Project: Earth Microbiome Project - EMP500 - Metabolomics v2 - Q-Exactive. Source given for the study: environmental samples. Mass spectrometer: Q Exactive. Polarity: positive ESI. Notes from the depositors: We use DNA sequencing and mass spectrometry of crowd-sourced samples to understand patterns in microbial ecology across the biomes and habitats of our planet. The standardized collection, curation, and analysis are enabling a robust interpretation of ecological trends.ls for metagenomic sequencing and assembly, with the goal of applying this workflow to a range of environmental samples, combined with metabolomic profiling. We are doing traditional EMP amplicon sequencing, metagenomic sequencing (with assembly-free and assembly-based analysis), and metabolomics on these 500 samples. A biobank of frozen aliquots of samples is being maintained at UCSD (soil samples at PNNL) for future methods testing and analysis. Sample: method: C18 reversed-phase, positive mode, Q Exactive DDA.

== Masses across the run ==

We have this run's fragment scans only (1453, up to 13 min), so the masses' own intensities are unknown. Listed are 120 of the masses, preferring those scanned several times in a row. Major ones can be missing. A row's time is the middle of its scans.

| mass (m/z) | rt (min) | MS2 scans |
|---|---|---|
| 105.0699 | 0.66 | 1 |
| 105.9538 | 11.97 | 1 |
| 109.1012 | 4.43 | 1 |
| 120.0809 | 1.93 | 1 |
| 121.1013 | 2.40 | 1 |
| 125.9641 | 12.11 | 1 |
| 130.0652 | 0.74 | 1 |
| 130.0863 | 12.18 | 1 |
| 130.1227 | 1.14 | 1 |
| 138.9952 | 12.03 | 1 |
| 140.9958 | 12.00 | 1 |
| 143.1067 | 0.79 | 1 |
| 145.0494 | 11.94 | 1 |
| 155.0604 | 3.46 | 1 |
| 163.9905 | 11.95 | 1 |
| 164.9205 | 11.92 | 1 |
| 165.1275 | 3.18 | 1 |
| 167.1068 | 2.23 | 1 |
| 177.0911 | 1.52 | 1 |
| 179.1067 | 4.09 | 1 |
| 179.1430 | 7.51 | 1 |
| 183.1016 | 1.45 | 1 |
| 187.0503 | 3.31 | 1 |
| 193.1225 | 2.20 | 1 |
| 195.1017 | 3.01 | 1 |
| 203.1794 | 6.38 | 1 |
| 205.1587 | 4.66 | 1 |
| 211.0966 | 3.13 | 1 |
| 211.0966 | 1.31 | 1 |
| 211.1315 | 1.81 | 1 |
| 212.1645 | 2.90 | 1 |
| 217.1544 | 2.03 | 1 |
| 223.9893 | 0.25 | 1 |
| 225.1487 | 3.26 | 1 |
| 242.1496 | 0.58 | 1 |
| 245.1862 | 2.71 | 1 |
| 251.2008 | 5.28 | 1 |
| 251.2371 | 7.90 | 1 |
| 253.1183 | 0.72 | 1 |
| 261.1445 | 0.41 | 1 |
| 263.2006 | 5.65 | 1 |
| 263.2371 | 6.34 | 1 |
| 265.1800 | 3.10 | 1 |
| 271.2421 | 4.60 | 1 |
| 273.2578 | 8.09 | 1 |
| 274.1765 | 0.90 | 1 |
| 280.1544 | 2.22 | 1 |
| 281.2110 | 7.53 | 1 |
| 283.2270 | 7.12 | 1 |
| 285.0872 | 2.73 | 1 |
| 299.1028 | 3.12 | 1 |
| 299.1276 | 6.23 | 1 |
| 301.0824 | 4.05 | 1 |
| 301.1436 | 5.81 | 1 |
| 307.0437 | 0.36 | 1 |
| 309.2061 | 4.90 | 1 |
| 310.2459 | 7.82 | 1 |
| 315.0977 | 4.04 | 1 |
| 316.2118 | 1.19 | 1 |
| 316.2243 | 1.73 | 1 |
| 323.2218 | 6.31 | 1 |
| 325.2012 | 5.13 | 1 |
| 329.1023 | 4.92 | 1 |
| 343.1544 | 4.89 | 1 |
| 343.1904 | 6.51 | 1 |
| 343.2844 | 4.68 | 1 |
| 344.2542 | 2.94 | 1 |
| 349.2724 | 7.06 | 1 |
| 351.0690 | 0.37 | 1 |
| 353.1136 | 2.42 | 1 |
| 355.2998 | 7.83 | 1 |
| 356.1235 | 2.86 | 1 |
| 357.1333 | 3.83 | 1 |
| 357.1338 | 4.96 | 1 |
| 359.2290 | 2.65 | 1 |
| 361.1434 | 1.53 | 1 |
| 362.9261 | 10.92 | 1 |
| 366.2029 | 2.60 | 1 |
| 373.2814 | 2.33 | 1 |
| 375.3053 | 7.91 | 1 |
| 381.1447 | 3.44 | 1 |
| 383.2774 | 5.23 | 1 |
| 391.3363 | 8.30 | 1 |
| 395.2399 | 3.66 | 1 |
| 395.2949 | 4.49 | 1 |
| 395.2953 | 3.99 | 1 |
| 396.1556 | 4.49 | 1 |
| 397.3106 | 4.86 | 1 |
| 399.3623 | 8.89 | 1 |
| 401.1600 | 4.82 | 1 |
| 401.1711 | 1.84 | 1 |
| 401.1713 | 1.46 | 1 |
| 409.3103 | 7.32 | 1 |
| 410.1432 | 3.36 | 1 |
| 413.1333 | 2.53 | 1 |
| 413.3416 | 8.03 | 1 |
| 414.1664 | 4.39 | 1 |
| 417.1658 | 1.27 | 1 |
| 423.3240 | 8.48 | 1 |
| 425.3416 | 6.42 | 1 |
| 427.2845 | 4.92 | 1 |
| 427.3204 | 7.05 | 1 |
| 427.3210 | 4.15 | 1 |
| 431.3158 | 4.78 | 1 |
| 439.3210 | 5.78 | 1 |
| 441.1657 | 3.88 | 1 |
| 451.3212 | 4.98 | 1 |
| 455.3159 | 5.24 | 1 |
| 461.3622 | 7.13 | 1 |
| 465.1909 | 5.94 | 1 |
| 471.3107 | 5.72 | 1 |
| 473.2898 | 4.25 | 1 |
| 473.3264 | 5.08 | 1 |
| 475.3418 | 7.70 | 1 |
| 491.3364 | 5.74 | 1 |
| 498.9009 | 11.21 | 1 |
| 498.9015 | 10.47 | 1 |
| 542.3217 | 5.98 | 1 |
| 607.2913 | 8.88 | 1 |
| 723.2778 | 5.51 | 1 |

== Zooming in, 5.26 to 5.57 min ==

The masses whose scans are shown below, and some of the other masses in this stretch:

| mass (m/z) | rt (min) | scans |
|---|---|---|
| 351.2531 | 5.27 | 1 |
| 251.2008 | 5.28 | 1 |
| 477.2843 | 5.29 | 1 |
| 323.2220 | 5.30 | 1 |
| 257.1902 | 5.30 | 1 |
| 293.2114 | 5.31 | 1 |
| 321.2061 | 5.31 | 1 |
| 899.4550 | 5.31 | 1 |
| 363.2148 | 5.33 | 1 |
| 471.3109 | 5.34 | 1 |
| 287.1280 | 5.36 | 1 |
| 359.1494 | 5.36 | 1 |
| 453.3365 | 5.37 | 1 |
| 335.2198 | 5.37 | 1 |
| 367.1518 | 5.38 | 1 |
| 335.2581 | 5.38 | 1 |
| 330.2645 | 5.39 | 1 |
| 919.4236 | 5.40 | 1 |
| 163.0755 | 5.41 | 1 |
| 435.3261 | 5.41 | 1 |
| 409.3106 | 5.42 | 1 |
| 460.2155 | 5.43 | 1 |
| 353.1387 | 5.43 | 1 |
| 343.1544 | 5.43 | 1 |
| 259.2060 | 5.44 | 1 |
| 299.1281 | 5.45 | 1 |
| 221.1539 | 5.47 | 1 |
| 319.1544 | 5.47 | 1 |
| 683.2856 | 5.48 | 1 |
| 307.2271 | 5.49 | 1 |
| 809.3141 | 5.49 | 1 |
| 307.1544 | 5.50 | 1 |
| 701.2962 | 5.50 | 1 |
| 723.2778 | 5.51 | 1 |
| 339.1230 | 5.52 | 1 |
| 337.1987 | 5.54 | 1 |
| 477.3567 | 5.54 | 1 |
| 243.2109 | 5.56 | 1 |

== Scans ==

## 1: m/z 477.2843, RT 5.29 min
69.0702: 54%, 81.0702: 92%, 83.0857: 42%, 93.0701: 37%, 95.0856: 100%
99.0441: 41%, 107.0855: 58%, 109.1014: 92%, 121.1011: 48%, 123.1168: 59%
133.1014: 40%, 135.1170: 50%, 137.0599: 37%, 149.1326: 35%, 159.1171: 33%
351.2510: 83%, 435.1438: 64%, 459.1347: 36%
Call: Small ions: 159.1171 C12H15+, 149.1326 C11H17+, 137.0599 C8H9O2+, 123.1168 C9H15+, 109.1014 C8H13+, 107.0855 C8H11+, 99.0441 C5H7O2+, 95.0856 C7H11+, 93.0701 C7H9+, 83.0857 C6H11+, 81.0702 C6H9+, 69.0702 C5H9+. No formula scored well. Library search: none.

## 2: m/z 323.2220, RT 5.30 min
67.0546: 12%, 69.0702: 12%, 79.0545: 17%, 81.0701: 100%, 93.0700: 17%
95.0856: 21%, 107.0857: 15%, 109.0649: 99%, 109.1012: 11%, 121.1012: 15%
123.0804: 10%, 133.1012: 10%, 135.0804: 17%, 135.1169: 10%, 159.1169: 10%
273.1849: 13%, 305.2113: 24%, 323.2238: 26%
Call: The ion is C19H31O4+.
Structure candidates for C19H30O4 [M+H]+, most likely first:
CCC1=C(C=CC(O)CCCCCCCC(=O)OC)CCC1=O 6%
CCC1C=CC(=O)C1C=CC(O)CCCCCCCC(=O)OC 4%
something else 90%
Annotated peaks:
67.0546 = C5H7+
69.0702 = C5H9+
79.0545 = C6H7+
81.0701 = C6H9+
93.0700 = C7H9+
95.0856 = C7H11+
107.0857 = C8H11+
109.0649 = C7H9O+
109.1012 = C8H13+
123.0804 = C8H11O+
135.0804 = C9H11O+
159.1169 = C12H15+
273.1849 = C18H25O2+
305.2113 = C19H29O3+ (H2O lost)
323.2238 = precursor

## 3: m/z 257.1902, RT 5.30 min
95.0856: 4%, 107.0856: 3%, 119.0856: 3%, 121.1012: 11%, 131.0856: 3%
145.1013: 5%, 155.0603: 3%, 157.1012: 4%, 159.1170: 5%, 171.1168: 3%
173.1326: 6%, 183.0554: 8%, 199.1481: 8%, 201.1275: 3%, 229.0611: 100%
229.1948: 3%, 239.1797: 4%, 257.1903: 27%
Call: The ion is C18H25O+. A better scan would help confirm this.

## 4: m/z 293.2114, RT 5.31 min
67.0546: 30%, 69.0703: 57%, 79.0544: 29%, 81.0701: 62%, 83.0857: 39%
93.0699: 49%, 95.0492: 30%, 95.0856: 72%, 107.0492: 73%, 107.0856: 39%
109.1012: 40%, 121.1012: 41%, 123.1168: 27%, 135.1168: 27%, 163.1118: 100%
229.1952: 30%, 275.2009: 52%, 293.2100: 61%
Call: The ion is C18H29O3+.
Annotated peaks:
67.0546 = C5H7+
69.0703 = C5H9+
79.0544 = C6H7+
81.0701 = C6H9+
83.0857 = C6H11+
93.0699 = C7H9+
95.0492 = C6H7O+
95.0856 = C7H11+
107.0492 = C7H7O+
107.0856 = C8H11+
109.1012 = C8H13+
123.1168 = C9H15+
163.1118 = C11H15O+
229.1952 = C17H25+ (CH2O2 + H2O lost)
275.2009 = C18H27O2+ (H2O lost)
293.2100 = precursor

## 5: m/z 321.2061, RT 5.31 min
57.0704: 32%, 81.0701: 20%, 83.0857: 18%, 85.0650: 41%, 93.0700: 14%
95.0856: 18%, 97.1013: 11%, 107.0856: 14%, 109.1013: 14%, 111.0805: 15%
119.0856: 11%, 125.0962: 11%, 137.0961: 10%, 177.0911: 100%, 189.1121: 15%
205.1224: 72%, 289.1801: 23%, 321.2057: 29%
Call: Likely formula C19H28O4 ([M+H]+, ion C19H29O4+).
Annotated peaks:
57.0704 = C4H9+
81.0701 = C6H9+
83.0857 = C6H11+
85.0650 = C5H9O+
93.0700 = C7H9+
95.0856 = C7H11+
97.1013 = C7H13+
107.0856 = C8H11+
109.1013 = C8H13+
111.0805 = C7H11O+
119.0856 = C9H11+
125.0962 = C8H13O+
137.0961 = C9H13O+
177.0911 = C11H13O2+
189.1121 = C9H17O4+
205.1224 = C13H17O2+
289.1801 = C18H25O3+ (CH4O lost)
321.2057 = precursor

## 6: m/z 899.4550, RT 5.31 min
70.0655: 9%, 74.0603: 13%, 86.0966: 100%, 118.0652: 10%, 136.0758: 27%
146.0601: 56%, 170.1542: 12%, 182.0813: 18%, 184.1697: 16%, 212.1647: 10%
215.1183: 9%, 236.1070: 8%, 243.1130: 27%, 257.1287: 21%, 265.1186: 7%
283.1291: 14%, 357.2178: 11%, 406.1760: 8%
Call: Small ions: 170.1542 C10H20NO+, 136.0758 C8H10NO+, 118.0652 C8H8N+, 86.0966 C5H12N+, 74.0603 C3H8NO+, 70.0655 C4H8N+. Commonly read as 136.0758 (tyrosine immonium), 86.0966 (leucine or isoleucine immonium), though other structures fit. No formula scored well. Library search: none.

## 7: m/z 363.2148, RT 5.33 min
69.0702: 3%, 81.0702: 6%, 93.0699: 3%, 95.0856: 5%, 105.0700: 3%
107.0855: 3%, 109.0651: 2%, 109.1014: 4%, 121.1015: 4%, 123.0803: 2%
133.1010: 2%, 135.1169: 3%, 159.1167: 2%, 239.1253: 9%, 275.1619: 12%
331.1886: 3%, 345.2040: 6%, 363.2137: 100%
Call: Likely formula C19H32O5 ([M+Na]+, ion C19H32NaO5+).
Annotated peaks:
69.0702 = C5H9+
81.0702 = C6H9+
93.0699 = C7H9+
95.0856 = C7H11+
105.0700 = C8H9+
107.0855 = C8H11+
109.0651 = C7H9O+
109.1014 = C8H13+
123.0803 = C8H11O+
159.1167 = C12H15+
239.1253 = C11H20NaO4+
275.1619 = C15H24NaO3+ (C4H8O2 lost)
331.1886 = C18H28NaO4+ (CH4O lost)
345.2040 = C19H30NaO4+ (H2O lost)
363.2137 = precursor

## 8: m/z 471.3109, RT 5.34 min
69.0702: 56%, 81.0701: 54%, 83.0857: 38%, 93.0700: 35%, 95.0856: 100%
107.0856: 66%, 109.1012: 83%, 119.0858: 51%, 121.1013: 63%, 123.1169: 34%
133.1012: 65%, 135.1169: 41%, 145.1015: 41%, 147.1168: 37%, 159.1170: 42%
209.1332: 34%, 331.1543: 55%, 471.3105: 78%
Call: The ion is C29H43O5+. A better scan would help confirm this.
Annotated peaks:
69.0702 = C5H9+
81.0701 = C6H9+
83.0857 = C6H11+
93.0700 = C7H9+
95.0856 = C7H11+
107.0856 = C8H11+
109.1012 = C8H13+
119.0858 = C9H11+
123.1169 = C9H15+
159.1170 = C12H15+
209.1332 = C16H17+
331.1543 = C19H23O5+
471.3105 = precursor

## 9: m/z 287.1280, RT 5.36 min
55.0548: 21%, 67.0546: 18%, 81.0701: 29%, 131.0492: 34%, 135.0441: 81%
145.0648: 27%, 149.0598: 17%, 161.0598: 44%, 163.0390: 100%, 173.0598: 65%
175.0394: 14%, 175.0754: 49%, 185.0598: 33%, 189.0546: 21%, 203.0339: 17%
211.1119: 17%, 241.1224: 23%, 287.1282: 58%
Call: The ion is C17H19O4+. Possibly formed in the source.
Annotated peaks:
55.0548 = C4H7+
67.0546 = C5H7+
81.0701 = C6H9+
131.0492 = C9H7O+
135.0441 = C8H7O2+
145.0648 = C10H9O+
149.0598 = C9H9O2+
161.0598 = C10H9O2+
163.0390 = C9H7O3+
173.0598 = C11H9O2+
175.0394 = C10H7O3+
175.0754 = C11H11O2+
185.0598 = C12H9O2+
189.0546 = C11H9O3+ (C6H10O lost)
203.0339 = C11H7O4+ (C6H12 lost)
211.1119 = C15H15O+ (C2H4O3 lost)
241.1224 = C16H17O2+ (CH2O2 lost)
287.1282 = precursor

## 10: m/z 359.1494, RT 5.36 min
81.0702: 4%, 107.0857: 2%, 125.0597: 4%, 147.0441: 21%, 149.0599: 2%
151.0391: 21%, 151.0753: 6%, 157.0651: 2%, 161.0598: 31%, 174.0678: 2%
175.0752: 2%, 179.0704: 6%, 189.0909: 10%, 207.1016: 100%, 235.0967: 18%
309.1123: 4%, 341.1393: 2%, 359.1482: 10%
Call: Tentatively COc1cc(C(=O)C(C)C(C)C(=O)c2ccc(O)c(OC)c2)ccc1O or a related isomer (C20H22O6, [M+H]+).
Structure candidates for C20H22O6 [M+H]+, most likely first:
COc1cc(C(=O)C(C)C(C)C(=O)c2ccc(O)c(OC)c2)ccc1O 30%
COc1cc(C(=O)C2COC(c3ccc(O)c(OC)c3)C2C)ccc1O 3%
something else 67%
Annotated peaks:
125.0597 = C7H9O2+
147.0441 = C9H7O2+
151.0391 = C8H7O3+
151.0753 = C9H11O2+
161.0598 = C10H9O2+
179.0704 = C10H11O3+
189.0909 = C12H13O2+
207.1016 = C12H15O3+
235.0967 = C13H15O4+
309.1123 = C19H17O4+
359.1482 = precursor

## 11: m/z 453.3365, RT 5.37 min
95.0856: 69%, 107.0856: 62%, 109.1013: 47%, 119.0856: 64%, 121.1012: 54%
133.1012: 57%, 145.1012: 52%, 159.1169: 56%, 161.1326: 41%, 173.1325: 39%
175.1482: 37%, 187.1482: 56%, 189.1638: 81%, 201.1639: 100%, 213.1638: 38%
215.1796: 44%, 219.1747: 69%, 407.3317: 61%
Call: The ion is C30H45O3+.
Annotated peaks:
95.0856 = C7H11+
107.0856 = C8H11+
109.1013 = C8H13+
119.0856 = C9H11+
159.1169 = C12H15+
161.1326 = C12H17+
173.1325 = C13H17+
175.1482 = C13H19+
187.1482 = C14H19+
189.1638 = C14H21+
201.1639 = C15H21+
213.1638 = C16H21+
215.1796 = C16H23+
219.1747 = C15H23O+
407.3317 = C29H43O+ (CH2O2 lost)

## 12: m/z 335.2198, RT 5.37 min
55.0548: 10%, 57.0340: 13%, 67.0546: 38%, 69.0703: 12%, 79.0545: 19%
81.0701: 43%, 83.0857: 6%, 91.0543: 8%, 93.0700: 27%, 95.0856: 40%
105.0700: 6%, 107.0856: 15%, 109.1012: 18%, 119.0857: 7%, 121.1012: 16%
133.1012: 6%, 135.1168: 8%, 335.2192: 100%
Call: Likely formula C18H32O4 ([M+Na]+, ion C18H32NaO4+).
Annotated peaks:
55.0548 = C4H7+
57.0340 = C3H5O+
67.0546 = C5H7+
69.0703 = C5H9+
79.0545 = C6H7+
81.0701 = C6H9+
83.0857 = C6H11+
91.0543 = C7H7+
93.0700 = C7H9+
95.0856 = C7H11+
105.0700 = C8H9+
107.0856 = C8H11+
109.1012 = C8H13+
119.0857 = C9H11+
335.2192 = precursor

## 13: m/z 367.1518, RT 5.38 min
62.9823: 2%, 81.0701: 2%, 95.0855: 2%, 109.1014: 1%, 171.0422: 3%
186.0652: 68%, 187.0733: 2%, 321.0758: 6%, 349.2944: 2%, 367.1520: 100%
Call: Tentatively CC=Cc1ccc(OC(C)C(O)c2ccc(O)c(OC)c2)c(OC)c1 (C20H24O5, [M+Na]+).
Structure candidates for C20H24O5 [M+Na]+, most likely first:
CC=Cc1ccc(OC(C)C(O)c2ccc(O)c(OC)c2)c(OC)c1 56%
something else 44%
Annotated peaks:
171.0422 = C9H8NaO2+
186.0652 = C10H11NaO2+•
367.1520 = precursor

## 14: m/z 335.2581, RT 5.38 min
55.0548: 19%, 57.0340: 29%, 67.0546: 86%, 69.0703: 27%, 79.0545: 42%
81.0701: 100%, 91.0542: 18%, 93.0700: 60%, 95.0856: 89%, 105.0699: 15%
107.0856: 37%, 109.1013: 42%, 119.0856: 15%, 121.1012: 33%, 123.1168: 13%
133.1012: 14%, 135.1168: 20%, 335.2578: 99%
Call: The ion is C21H35O3+.
Annotated peaks:
55.0548 = C4H7+
57.0340 = C3H5O+
67.0546 = C5H7+
69.0703 = C5H9+
79.0545 = C6H7+
81.0701 = C6H9+
91.0542 = C7H7+
93.0700 = C7H9+
95.0856 = C7H11+
105.0699 = C8H9+
107.0856 = C8H11+
109.1013 = C8H13+
119.0856 = C9H11+
123.1168 = C9H15+
335.2578 = precursor

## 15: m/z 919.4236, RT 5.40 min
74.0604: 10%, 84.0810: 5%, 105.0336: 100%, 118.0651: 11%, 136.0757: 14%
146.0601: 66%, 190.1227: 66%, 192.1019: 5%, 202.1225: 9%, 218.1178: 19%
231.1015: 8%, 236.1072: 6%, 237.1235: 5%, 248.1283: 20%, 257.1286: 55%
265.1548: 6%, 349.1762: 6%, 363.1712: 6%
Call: Small ions: 136.0757 C8H10NO+, 118.0651 C8H8N+, 84.0810 C5H10N+, 74.0604 C3H8NO+. No formula scored well. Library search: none.

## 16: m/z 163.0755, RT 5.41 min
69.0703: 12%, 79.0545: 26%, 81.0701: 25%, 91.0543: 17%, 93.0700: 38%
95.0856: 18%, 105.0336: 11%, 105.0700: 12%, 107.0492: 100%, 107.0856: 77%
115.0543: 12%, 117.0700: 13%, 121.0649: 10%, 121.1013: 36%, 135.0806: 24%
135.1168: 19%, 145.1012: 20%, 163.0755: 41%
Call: The ion is C10H11O2+. Possibly formed in the source.
Annotated peaks:
79.0545 = C6H7+ (C4H4O2 lost)
81.0701 = C6H9+ (C4H2O2 lost)
91.0543 = C7H7+ (C3H4O2 lost)
93.0700 = C7H9+ (C3H2O2 lost)
105.0336 = C7H5O+ (C3H6O lost)
105.0700 = C8H9+ (C2H2O2 lost)
107.0492 = C7H7O+ (C3H4O lost)
107.0856 = C8H11+ (C2O2 lost)
115.0543 = C9H7+ (CH4O2 lost)
117.0700 = C9H9+ (CH2O2 lost)
121.0649 = C8H9O+ (C2H2O lost)
135.0806 = C9H11O+ (CO lost)
163.0755 = precursor

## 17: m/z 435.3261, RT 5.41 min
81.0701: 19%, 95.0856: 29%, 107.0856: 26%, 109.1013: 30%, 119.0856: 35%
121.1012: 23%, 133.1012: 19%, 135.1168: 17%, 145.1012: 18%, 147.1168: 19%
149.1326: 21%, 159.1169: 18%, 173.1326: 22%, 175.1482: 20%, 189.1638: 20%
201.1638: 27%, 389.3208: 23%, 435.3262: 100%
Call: The ion is C30H43O2+. Likely class: Prenol lipids.
Annotated peaks:
81.0701 = C6H9+
95.0856 = C7H11+
107.0856 = C8H11+
109.1013 = C8H13+
119.0856 = C9H11+
149.1326 = C11H17+
159.1169 = C12H15+
173.1326 = C13H17+
175.1482 = C13H19+
189.1638 = C14H21+
201.1638 = C15H21+
389.3208 = C29H41+ (CH2O2 lost)
435.3262 = precursor

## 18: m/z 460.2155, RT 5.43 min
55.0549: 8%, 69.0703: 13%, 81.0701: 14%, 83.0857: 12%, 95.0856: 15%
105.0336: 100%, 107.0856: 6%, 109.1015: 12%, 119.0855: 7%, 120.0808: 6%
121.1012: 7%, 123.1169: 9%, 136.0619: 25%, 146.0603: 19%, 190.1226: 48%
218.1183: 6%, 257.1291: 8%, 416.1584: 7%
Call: Small ions: 136.0619 C5H6N5+, 123.1169 C9H15+, 120.0808 C8H10N+, 119.0855 C9H11+, 109.1015 C8H13+, 107.0856 C8H11+, 95.0856 C7H11+, 83.0857 C6H11+, 81.0701 C6H9+, 69.0703 C5H9+. Commonly read as 136.0619 (protonated adenine), though other structures fit. Candidate ion formulas, none certain: C28H31ClN3O+ 0.38. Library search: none.

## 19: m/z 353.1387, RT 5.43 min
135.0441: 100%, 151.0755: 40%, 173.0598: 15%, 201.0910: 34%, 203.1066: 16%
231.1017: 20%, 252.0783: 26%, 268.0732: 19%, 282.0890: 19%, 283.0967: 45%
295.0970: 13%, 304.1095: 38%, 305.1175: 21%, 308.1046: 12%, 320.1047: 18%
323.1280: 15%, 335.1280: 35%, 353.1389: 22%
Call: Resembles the [M+H-H2O]+ spectrum of eudesmin (COc1ccc(C2OCC3C(c4ccc(OC)c(OC)c4)OCC23)cc1OC, m/z 369.1697); the precursor differs by -CH4. That gives C21H21O5+. The formula is firmer than the structure.
Annotated peaks:
135.0441 = C8H7O2+
151.0755 = C9H11O2+
173.0598 = C11H9O2+
201.0910 = C13H13O2+
203.1066 = C13H15O2+
231.1017 = C14H15O3+
252.0783 = C16H12O3+•
268.0732 = C16H12O4+•
282.0890 = C17H14O4+•
283.0967 = C17H15O4+ (C4H6O lost)
295.0970 = C18H15O4+ (C3H6O lost)
304.1095 = C20H16O3+•
305.1175 = C20H17O3+ (CH4O2 lost)
308.1046 = C19H16O4+•
320.1047 = C20H16O4+•
323.1280 = C20H19O4+ (CH2O lost)
335.1280 = C21H19O4+ (H2O lost)
353.1389 = precursor

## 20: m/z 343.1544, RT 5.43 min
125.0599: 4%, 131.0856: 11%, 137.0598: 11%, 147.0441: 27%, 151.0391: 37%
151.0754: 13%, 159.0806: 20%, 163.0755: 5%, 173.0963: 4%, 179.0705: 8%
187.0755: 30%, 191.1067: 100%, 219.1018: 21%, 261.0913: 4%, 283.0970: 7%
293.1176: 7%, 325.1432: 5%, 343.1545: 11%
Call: Likely formula C20H22O5 ([M+H]+, ion C20H23O5+).
Structure candidates, most likely first:
C=CCc1cc(OC)c(O)c(C(C)C(=O)c2ccc(O)c(OC)c2)c1 as [M+H]+ (in silico) 13%
2,5-bis(4-hydroxy-3-methoxyphenyl)-3,4-dimethyloxolan-3-ol, COc1cc(C2OC(c3ccc(O)c(OC)c3)C(C)(O)C2C)ccc1O as [M+H-H2O]+ 3%
something else 84%
Annotated peaks:
125.0599 = C7H9O2+
131.0856 = C10H11+
137.0598 = C8H9O2+
147.0441 = C9H7O2+
151.0391 = C8H7O3+
151.0754 = C9H11O2+
159.0806 = C11H11O+
163.0755 = C10H11O2+
179.0705 = C10H11O3+
187.0755 = C12H11O2+
191.1067 = C12H15O2+
219.1018 = C13H15O3+
261.0913 = C18H13O2+
283.0970 = C17H15O4+ (C3H8O lost)
293.1176 = C19H17O3+
325.1432 = C20H21O4+ (H2O lost)
343.1545 = precursor

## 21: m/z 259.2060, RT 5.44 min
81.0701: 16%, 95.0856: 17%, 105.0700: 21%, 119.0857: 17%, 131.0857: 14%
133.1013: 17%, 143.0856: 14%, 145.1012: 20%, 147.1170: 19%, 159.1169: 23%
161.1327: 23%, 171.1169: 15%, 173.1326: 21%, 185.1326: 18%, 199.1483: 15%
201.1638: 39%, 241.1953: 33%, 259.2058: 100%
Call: The ion is C18H27O+.
Annotated peaks:
81.0701 = C6H9+
95.0856 = C7H11+
105.0700 = C8H9+
119.0857 = C9H11+
131.0857 = C10H11+
143.0856 = C11H11+
159.1169 = C12H15+
161.1327 = C12H17+ (C6H10O lost)
171.1169 = C13H15+ (C5H12O lost)
173.1326 = C13H17+ (C5H10O lost)
185.1326 = C14H17+ (C4H10O lost)
199.1483 = C15H19+ (C3H8O lost)
201.1638 = C15H21+ (C3H6O lost)
241.1953 = C18H25+ (H2O lost)
259.2058 = precursor

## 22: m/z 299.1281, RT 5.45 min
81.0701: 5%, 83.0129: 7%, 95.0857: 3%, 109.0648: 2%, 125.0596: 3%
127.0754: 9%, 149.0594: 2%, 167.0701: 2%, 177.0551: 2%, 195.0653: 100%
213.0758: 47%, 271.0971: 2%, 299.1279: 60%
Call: Likely formula C18H18O4 ([M+H]+, ion C18H19O4+).
Structure candidates for C18H18O4 [M+H]+, most likely first:
CC1=C(O)C(C)(C)C2=C(C(=O)CC(c3ccccc3)O2)C1=O 12%
CC1=C(O)C(C)(C)C(=O)C2=C1OC(c1ccccc1)CC2=O 10%
CC1C(=O)C(C(=O)C=Cc2ccccc2)C(=O)C(C)(C)C1=O 7%
something else 71%
Annotated peaks:
81.0701 = C6H9+
83.0129 = C4H3O2+
127.0754 = C7H11O2+
195.0653 = C10H11O4+
299.1279 = precursor

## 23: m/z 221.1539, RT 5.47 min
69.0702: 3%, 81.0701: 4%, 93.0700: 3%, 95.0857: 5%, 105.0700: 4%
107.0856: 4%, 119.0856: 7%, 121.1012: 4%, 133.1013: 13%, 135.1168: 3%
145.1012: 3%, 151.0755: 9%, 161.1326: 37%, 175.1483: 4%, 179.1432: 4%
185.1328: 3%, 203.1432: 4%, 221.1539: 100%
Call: The ion is C14H21O2+.
Annotated peaks:
69.0702 = C5H9+
81.0701 = C6H9+
93.0700 = C7H9+
95.0857 = C7H11+
105.0700 = C8H9+
107.0856 = C8H11+
119.0856 = C9H11+
151.0755 = C9H11O2+ (C5H10 lost)
161.1326 = C12H17+ (C2H4O2 lost)
175.1483 = C13H19+ (CH2O2 lost)
179.1432 = C12H19O+ (C2H2O lost)
185.1328 = C14H17+ (2 H2O lost)
203.1432 = C14H19O+ (H2O lost)
221.1539 = precursor

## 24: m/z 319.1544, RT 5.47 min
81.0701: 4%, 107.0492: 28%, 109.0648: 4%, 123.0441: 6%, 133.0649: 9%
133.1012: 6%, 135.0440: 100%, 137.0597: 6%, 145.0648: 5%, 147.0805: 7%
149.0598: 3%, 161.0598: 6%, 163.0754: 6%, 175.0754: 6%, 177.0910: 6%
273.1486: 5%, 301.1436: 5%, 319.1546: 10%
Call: Likely formula C18H22O5 ([M+H]+, ion C18H23O5+).
Annotated peaks:
81.0701 = C6H9+
107.0492 = C7H7O+
109.0648 = C7H9O+
123.0441 = C7H7O2+
133.0649 = C9H9O+
135.0440 = C8H7O2+
137.0597 = C8H9O2+
145.0648 = C10H9O+
147.0805 = C10H11O+
161.0598 = C10H9O2+
163.0754 = C10H11O2+
175.0754 = C11H11O2+
177.0910 = C11H13O2+
273.1486 = C17H21O3+ (CH2O2 lost)
301.1436 = C18H21O4+ (H2O lost)
319.1546 = precursor

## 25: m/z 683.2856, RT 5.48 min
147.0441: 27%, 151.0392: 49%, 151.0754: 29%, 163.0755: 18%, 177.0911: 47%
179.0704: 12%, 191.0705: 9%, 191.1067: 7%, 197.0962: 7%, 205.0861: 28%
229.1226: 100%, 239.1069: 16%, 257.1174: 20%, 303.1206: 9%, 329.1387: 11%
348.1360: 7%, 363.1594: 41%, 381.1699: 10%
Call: Tentative composition C40H43O10+. This ion alone may not settle the call.
Annotated peaks:
147.0441 = C9H7O2+
151.0392 = C8H7O3+
151.0754 = C9H11O2+
163.0755 = C10H11O2+
177.0911 = C11H13O2+
179.0704 = C10H11O3+
191.0705 = C11H11O3+
191.1067 = C12H15O2+
197.0962 = C14H13O+
205.0861 = C12H13O3+
229.1226 = C15H17O2+
239.1069 = C16H15O2+
257.1174 = C16H17O3+
329.1387 = C19H21O5+
363.1594 = C23H23O4+
381.1699 = C23H25O5+

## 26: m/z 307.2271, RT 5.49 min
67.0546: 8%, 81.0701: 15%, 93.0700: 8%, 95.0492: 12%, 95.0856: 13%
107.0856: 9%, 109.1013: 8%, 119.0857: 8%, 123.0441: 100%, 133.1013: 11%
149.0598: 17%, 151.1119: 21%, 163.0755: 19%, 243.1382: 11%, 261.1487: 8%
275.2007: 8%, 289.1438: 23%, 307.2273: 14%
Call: The ion is C19H31O3+.
Annotated peaks:
67.0546 = C5H7+
81.0701 = C6H9+
93.0700 = C7H9+
95.0492 = C6H7O+
95.0856 = C7H11+
107.0856 = C8H11+
109.1013 = C8H13+
119.0857 = C9H11+
123.0441 = C7H7O2+
149.0598 = C9H9O2+
151.1119 = C10H15O+
163.0755 = C10H11O2+
275.2007 = C18H27O2+ (CH4O lost)
307.2273 = precursor

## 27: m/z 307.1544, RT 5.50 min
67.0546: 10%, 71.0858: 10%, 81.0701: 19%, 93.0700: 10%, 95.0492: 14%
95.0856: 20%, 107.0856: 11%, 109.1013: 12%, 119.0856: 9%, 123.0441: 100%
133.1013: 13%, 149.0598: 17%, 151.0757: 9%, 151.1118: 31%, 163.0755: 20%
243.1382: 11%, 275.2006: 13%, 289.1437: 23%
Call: The ion is C17H23O5+.
Annotated peaks:
67.0546 = C5H7+
71.0858 = C5H11+
81.0701 = C6H9+
93.0700 = C7H9+
95.0492 = C6H7O+
95.0856 = C7H11+
107.0856 = C8H11+
109.1013 = C8H13+
119.0856 = C9H11+
123.0441 = C7H7O2+
149.0598 = C9H9O2+
151.0757 = C9H11O2+
151.1118 = C10H15O+
163.0755 = C10H11O2+
243.1382 = C16H19O2+ (CH2O2 + H2O lost)
289.1437 = C17H21O4+ (H2O lost)

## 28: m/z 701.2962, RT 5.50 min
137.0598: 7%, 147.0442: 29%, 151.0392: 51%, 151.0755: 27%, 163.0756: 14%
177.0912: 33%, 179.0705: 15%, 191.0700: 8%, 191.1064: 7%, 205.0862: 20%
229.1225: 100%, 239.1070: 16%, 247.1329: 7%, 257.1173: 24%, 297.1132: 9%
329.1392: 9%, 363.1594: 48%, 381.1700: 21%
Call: Likely formula C40H44O11 ([M+H]+, ion C40H45O11+).
Annotated peaks:
137.0598 = C8H9O2+
147.0442 = C9H7O2+
151.0392 = C8H7O3+
151.0755 = C9H11O2+
163.0756 = C10H11O2+
177.0912 = C11H13O2+
179.0705 = C10H11O3+
191.0700 = C11H11O3+
191.1064 = C12H15O2+
205.0862 = C12H13O3+
229.1225 = C15H17O2+
239.1070 = C16H15O2+
247.1329 = C15H19O3+
257.1173 = C16H17O3+
297.1132 = C18H17O4+
329.1392 = C19H21O5+
363.1594 = C23H23O4+
381.1700 = C23H25O5+

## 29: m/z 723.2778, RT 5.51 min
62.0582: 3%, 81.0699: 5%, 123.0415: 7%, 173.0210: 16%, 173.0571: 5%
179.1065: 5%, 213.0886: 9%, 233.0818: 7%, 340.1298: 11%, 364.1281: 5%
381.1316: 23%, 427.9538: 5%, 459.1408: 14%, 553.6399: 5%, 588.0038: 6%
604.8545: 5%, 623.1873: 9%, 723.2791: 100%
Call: Comes out with scan 28, and the two masses fit one molecule, C40H44O11, as [M+H]+ there and [M+Na]+ here. That would make the ion C40H44NaO11+.
Annotated peaks:
81.0699 = C6H9+
123.0415 = C5H8NaO2+
173.0210 = C8H6NaO3+
173.0571 = C9H10NaO2+
179.1065 = C11H15O2+
213.0886 = C12H14NaO2+
233.0818 = C13H13O4+
340.1298 = C20H20O5+•
364.1281 = C20H21NaO5+•
381.1316 = C20H22NaO6+
459.1408 = C25H24NaO7+
623.1873 = C34H32NaO10+
723.2791 = precursor

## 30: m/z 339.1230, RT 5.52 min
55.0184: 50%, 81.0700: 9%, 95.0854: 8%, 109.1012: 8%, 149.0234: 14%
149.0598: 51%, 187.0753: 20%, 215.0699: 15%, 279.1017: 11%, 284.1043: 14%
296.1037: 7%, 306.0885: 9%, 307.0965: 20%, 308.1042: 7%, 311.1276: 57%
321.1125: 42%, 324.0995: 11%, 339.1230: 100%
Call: The ion is C20H19O5+.
Annotated peaks:
55.0184 = C3H3O+
81.0700 = C6H9+
95.0854 = C7H11+
109.1012 = C8H13+
149.0234 = C8H5O3+
149.0598 = C9H9O2+
187.0753 = C12H11O2+
215.0699 = C13H11O3+
279.1017 = C18H15O3+ (C2H4O2 lost)
284.1043 = C17H16O4+•
296.1037 = C18H16O4+•
306.0885 = C19H14O4+•
307.0965 = C19H15O4+ (CH4O lost)
308.1042 = C19H16O4+•
311.1276 = C19H19O4+ (CO lost)
321.1125 = C20H17O4+ (H2O lost)
324.0995 = C19H16O5+•
339.1230 = precursor

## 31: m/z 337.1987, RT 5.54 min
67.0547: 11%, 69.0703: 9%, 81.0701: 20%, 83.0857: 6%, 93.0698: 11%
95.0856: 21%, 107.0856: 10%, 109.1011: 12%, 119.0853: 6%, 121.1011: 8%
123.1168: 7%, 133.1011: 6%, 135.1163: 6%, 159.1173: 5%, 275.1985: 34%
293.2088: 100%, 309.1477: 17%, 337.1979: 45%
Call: Tentative composition C17H30NaO5+.
Annotated peaks:
67.0547 = C5H7+
69.0703 = C5H9+
81.0701 = C6H9+
83.0857 = C6H11+
93.0698 = C7H9+
95.0856 = C7H11+
107.0856 = C8H11+
109.1011 = C8H13+
119.0853 = C9H11+
123.1168 = C9H15+
159.1173 = C12H15+
275.1985 = C16H28NaO2+ (CH2O3 lost)
293.2088 = C16H30NaO3+ (CO2 lost)
337.1979 = precursor

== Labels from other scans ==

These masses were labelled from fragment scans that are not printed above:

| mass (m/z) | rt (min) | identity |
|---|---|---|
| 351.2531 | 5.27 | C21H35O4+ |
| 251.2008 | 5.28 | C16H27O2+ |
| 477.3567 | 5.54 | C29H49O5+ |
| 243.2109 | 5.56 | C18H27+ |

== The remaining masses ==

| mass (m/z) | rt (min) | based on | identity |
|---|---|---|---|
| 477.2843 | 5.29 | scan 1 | not assigned |
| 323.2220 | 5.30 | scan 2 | C19H31O4+ |
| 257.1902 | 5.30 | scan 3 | probably C18H25O+ |
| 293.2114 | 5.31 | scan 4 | C18H29O3+ |
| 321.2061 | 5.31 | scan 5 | probably C19H28O4 [M+H]+ |
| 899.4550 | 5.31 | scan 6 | not assigned |
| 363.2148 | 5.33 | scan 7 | probably C19H32O5 [M+Na]+ |
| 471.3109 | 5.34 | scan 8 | probably C29H43O5+ |
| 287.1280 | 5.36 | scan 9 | C17H19O4+ |
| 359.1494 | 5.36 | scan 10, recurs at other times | tentatively COc1cc(C(=O)C(C)C(C)C(=O)c2ccc(O)c(OC)c2)ccc1O or an isomer, C20H22O6 [M+H]+ (perhaps background, or a peak's tail) |
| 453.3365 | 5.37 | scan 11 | C30H45O3+ |
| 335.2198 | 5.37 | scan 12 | probably C18H32O4 [M+Na]+ |
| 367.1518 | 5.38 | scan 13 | tentatively CC=Cc1ccc(OC(C)C(O)c2ccc(O)c(OC)c2)c(OC)c1, C20H24O5 [M+Na]+ |
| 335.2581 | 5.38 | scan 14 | C21H35O3+ |
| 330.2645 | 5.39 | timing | probably [M+NH4]+ of the molecule that gives 335.2198 (C18H32O4) |
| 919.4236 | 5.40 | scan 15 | not assigned |
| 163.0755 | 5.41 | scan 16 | C10H11O2+ |
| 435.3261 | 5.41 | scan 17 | C30H43O2+ |
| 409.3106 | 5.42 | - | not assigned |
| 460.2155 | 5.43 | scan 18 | not assigned |
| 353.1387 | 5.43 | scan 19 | C21H21O5+ |
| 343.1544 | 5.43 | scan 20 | probably C20H22O5 [M+H]+ |
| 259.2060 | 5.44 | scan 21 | C18H27O+ |
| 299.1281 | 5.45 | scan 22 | probably C18H18O4 [M+H]+ |
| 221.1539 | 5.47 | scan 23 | C14H21O2+ |
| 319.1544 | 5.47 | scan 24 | probably C18H22O5 [M+H]+ |
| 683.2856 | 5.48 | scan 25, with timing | probably [M+H-H2O]+ of the molecule that gives 701.2962 (C40H44O11) |
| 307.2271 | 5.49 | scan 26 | C19H31O3+ |
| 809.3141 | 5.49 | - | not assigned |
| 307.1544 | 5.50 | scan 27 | C17H23O5+ |
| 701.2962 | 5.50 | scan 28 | probably C40H44O11 [M+H]+ |
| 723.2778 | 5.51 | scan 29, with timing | probably [M+Na]+ of the molecule that gives 701.2962 (C40H44O11) |
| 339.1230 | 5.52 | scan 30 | C20H19O5+ |
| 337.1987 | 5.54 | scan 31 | tentatively C17H30NaO5+ |

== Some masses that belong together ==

- At 5.37 min, 2 masses probably come from one molecule, C18H32O4: 335.2198 [M+Na]+ and 330.2645 [M+NH4]+.
- At 5.50 min, 3 masses probably come from one molecule, C40H44O11: 701.2962 [M+H]+, 723.2778 [M+Na]+ and 683.2856 [M+H-H2O]+.